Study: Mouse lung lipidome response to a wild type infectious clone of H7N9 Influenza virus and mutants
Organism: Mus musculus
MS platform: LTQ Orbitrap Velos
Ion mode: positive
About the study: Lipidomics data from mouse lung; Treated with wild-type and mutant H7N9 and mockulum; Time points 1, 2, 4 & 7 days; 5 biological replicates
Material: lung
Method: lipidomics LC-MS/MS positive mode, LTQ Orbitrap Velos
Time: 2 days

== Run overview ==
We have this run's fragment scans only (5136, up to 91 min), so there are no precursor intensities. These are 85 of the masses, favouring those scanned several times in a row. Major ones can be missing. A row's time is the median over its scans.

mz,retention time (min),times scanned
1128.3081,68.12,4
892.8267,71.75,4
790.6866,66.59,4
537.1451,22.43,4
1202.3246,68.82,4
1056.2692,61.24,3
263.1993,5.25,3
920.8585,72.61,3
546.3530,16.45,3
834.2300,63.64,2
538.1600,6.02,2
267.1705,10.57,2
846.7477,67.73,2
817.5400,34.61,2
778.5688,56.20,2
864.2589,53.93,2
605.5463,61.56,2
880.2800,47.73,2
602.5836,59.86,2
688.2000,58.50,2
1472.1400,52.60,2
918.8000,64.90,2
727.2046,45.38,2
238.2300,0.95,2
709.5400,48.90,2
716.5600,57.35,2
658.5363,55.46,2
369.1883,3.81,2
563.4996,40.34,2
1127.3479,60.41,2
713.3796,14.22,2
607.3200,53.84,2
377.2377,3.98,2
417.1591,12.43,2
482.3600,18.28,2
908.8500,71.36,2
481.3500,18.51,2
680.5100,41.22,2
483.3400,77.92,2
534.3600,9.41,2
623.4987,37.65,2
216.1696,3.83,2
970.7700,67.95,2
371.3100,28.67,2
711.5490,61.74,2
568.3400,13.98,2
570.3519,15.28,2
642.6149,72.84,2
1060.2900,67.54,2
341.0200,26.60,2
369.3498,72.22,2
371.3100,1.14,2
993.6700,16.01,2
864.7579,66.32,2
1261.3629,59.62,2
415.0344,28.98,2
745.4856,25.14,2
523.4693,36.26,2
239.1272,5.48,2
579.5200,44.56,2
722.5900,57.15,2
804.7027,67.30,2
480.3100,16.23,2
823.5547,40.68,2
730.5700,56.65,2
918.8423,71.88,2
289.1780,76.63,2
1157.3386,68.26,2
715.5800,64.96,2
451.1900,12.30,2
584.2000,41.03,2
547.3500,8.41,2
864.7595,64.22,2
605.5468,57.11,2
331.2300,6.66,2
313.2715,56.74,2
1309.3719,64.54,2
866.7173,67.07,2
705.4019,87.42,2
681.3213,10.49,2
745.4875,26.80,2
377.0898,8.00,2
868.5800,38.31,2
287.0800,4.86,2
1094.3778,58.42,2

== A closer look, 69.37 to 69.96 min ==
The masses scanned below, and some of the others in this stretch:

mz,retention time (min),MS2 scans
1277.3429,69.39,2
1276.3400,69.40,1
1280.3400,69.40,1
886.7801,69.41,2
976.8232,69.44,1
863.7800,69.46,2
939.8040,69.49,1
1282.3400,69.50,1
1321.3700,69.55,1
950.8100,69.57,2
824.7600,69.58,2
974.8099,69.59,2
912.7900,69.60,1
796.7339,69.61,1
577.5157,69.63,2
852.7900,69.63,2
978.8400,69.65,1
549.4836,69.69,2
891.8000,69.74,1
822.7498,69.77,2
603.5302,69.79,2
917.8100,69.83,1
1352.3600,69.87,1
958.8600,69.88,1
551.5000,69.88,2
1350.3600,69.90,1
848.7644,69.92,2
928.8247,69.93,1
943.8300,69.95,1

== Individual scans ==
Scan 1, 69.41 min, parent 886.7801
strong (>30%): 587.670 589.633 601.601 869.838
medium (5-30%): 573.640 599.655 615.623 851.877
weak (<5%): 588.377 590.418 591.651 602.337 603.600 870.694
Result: Ion formula probably C56H104NO6+.

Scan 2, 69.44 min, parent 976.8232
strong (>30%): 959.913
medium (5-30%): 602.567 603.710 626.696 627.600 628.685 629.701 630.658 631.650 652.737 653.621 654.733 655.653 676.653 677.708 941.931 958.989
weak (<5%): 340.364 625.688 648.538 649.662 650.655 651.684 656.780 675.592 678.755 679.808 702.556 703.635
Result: Ion formula probably C61H111NNaO6+. This ion alone may not settle the call.

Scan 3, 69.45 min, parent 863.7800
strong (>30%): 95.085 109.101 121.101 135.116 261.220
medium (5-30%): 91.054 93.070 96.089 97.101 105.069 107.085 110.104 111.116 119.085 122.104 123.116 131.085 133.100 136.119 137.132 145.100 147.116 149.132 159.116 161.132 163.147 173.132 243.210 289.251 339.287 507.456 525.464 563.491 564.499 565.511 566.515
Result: Ion formula probably C53H103N2O6+. This ion alone may not settle the call.
Peak formulas, by exact mass: 339.287 C21H39O3+; 289.251 C20H33O+; 261.220 C18H29O+; 243.210 C18H27+; 173.132 C13H17+; 163.147 C12H19+; 161.132 C12H17+; 159.116 C12H15+; 149.132 C11H17+; 147.116 C11H15+; 145.100 C11H13+; 137.132 C10H17+; 135.116 C10H15+; 133.100 C10H13+; 131.085 C10H11+; 123.116 C9H15+; 121.101 C9H13+; 119.085 C9H11+; 111.116 C8H15+; 109.101 C8H13+; 107.085 C8H11+; 105.069 C8H9+; 97.101 C7H13+; 95.085 C7H11+; 93.070 C7H9+; 91.054 C7H7+

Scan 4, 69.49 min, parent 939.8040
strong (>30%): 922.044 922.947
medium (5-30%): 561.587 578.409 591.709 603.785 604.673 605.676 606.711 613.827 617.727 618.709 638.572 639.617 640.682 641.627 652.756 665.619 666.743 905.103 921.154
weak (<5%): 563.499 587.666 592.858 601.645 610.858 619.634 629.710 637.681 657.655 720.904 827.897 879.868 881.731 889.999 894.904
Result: Ion formula probably C59H107N2O6+. This ion alone may not settle the call. Much of the strong signal is not assigned to this ion.

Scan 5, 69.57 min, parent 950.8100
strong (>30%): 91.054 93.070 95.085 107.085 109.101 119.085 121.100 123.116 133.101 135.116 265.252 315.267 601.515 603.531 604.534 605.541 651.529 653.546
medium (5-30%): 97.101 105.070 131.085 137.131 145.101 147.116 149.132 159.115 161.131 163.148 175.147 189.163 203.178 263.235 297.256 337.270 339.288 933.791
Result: triacylglycerol; TG 58:7; C61H104O6; [M+NH4]+.
Peak formulas, by exact mass: 653.546 C43H73O4+; 651.529 C43H71O4+; 603.531 C39H71O4+; 601.515 C39H69O4+; 339.288 C21H39O3+; 315.267 C22H35O+; 297.256 C22H33+; 265.252 C18H33O+; 263.235 C18H31O+; 203.178 C15H23+; 189.163 C14H21+; 175.147 C13H19+; 163.148 C12H19+; 161.131 C12H17+; 159.115 C12H15+; 149.132 C11H17+; 147.116 C11H15+; 145.101 C11H13+; 137.131 C10H17+; 135.116 C10H15+; 133.101 C10H13+; 131.085 C10H11+; 123.116 C9H15+; 121.100 C9H13+; 119.085 C9H11+; 109.101 C8H13+; 107.085 C8H11+; 105.070 C8H9+; 97.101 C7H13+; 95.085 C7H11+; 93.070 C7H9+; 91.054 C7H7+

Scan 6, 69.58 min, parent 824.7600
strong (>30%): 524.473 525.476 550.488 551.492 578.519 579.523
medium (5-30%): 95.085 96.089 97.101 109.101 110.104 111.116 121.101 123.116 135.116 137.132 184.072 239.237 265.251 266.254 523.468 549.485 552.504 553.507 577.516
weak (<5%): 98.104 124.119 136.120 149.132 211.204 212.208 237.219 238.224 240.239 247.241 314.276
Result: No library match. No formula scored well. Low-mass fragments fit 137.132 C10H17+, 135.116 C10H15+, 123.116 C9H15+, 121.101 C9H13+, 111.116 C8H15+, 109.101 C8H13+, 97.101 C7H13+, 95.085 C7H11+.

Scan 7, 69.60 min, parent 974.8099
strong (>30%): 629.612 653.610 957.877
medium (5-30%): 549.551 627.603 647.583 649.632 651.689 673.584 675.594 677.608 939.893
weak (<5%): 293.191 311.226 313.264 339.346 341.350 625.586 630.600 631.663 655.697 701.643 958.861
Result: Ion formula probably C63H108NO6+.

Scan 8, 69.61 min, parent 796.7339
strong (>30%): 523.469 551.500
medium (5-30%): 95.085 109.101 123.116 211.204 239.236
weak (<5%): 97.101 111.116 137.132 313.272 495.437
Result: [M+NH4]+ of TG 46:0, C49H94O6 (rule-based lipid annotation).
Peak formulas, by exact mass: 551.500 C35H67O4+; 523.469 C33H63O4+; 239.236 C16H31O+; 211.204 C14H27O+; 123.116 C9H15+; 109.101 C8H13+; 95.085 C7H11+

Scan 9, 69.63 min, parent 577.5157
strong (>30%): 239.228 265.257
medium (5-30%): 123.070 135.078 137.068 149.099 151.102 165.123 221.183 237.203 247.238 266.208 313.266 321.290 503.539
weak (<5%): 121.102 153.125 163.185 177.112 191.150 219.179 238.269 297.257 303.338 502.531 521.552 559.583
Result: Ion formula probably C37H69O4+. Much of the strong signal is not assigned to this ion.

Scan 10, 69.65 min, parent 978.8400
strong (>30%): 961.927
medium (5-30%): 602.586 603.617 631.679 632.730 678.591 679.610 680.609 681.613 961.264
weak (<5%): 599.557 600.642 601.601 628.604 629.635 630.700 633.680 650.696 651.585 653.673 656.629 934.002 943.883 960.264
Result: Ion formula probably C63H112NO6+. Much of the strong signal is not assigned to this ion.

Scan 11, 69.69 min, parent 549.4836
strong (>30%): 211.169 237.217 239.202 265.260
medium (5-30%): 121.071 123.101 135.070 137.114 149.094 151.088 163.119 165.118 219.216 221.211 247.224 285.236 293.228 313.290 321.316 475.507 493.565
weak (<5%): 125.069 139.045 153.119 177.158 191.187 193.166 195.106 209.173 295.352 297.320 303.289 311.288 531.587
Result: The ion is C35H65O4+. This scan alone may not settle the call. Much of the strong signal is not assigned to this ion.

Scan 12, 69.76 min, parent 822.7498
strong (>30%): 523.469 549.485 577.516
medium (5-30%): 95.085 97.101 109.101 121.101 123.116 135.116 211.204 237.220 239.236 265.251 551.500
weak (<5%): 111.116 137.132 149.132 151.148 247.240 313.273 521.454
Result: [M+NH4]+ of TG 48:1, C51H96O6 (rule-based lipid annotation).
Peak formulas, by exact mass: 577.516 C37H69O4+; 551.500 C35H67O4+; 549.485 C35H65O4+; 523.469 C33H63O4+; 265.251 C18H33O+; 239.236 C16H31O+; 237.220 C16H29O+; 211.204 C14H27O+; 137.132 C10H17+; 135.116 C10H15+; 123.116 C9H15+; 121.101 C9H13+; 111.116 C8H15+; 109.101 C8H13+; 97.101 C7H13+; 95.085 C7H11+

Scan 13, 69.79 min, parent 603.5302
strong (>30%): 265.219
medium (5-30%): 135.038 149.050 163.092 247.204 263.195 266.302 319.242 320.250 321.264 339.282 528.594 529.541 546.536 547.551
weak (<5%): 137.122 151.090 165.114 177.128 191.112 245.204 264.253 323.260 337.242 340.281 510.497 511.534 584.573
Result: Ion formula probably C39H71O4+.

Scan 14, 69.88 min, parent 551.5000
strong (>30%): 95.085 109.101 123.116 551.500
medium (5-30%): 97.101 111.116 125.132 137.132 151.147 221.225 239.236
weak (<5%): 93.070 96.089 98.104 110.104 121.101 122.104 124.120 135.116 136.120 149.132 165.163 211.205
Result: The ion is C35H67O4+. Class: Glycerolipids.
Peak formulas, by exact mass: 551.500 C35H67O4+ (precursor); 239.236 C16H31O+; 221.225 C16H29+; 165.163 C12H21+; 151.147 C11H19+; 137.132 C10H17+; 135.116 C10H15+; 125.132 C9H17+; 123.116 C9H15+; 121.101 C9H13+; 111.116 C8H15+; 109.101 C8H13+; 97.101 C7H13+; 95.085 C7H11+

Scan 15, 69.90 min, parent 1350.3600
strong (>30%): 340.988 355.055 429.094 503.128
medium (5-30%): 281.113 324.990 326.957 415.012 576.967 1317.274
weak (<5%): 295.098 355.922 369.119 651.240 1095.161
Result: Reads as siloxane background ion. This scan alone may not settle the call.

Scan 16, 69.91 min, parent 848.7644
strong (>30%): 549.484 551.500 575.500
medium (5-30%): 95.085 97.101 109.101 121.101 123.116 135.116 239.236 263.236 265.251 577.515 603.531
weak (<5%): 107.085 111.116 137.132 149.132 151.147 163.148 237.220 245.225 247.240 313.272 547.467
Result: triacylglycerol; TG 50:2; C53H98O6; [M+NH4]+. Only the total of carbons and double bonds is known.
Peak formulas, by exact mass: 603.531 C39H71O4+; 577.515 C37H69O4+; 575.500 C37H67O4+; 551.500 C35H67O4+; 549.484 C35H65O4+; 265.251 C18H33O+; 263.236 C18H31O+; 239.236 C16H31O+; 137.132 C10H17+; 135.116 C10H15+; 123.116 C9H15+; 121.101 C9H13+; 109.101 C8H13+; 97.101 C7H13+; 95.085 C7H11+

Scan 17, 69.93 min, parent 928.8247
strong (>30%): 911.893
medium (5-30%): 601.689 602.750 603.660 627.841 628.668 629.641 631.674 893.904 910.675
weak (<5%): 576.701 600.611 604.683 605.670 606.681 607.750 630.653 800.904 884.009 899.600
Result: Ion formula probably C59H110NO6+. Much of the strong signal is not assigned to this ion.

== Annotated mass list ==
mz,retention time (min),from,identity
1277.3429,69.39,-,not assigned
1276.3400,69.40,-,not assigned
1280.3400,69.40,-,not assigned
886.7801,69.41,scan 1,tentatively C56H104NO6+
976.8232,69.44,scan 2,tentatively C61H111NNaO6+
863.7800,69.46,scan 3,tentatively C53H103N2O6+
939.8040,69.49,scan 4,tentatively C59H107N2O6+ (the spectrum may be mixed)
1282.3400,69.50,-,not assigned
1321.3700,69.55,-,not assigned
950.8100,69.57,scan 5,"TG 58:7, C61H104O6 [M+NH4]+"
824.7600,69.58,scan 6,not assigned
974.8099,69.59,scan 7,tentatively C63H108NO6+
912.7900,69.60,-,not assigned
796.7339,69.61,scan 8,"TG 46:0, C49H94O6 [M+NH4]+"
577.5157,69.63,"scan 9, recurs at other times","tentatively C37H69O4+ (the spectrum may be mixed) (perhaps background, or a peak's tail)"
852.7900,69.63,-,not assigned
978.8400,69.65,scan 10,tentatively C63H112NO6+ (the spectrum may be mixed)
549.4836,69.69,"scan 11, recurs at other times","probably C35H65O4+ (the spectrum may be mixed) (perhaps background, or a peak's tail)"
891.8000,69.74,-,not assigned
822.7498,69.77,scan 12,"TG 48:1, C51H96O6 [M+NH4]+"
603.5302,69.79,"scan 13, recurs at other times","tentatively C39H71O4+ (perhaps background, or a peak's tail)"
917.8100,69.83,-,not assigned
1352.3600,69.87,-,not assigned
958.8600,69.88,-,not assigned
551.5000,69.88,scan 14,C35H67O4+
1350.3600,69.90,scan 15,probably a siloxane background ion
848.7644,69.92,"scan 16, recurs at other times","TG 50:2, C53H98O6 [M+NH4]+ (perhaps background, or a peak's tail)"
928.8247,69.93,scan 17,tentatively C59H110NO6+ (the spectrum may be mixed)
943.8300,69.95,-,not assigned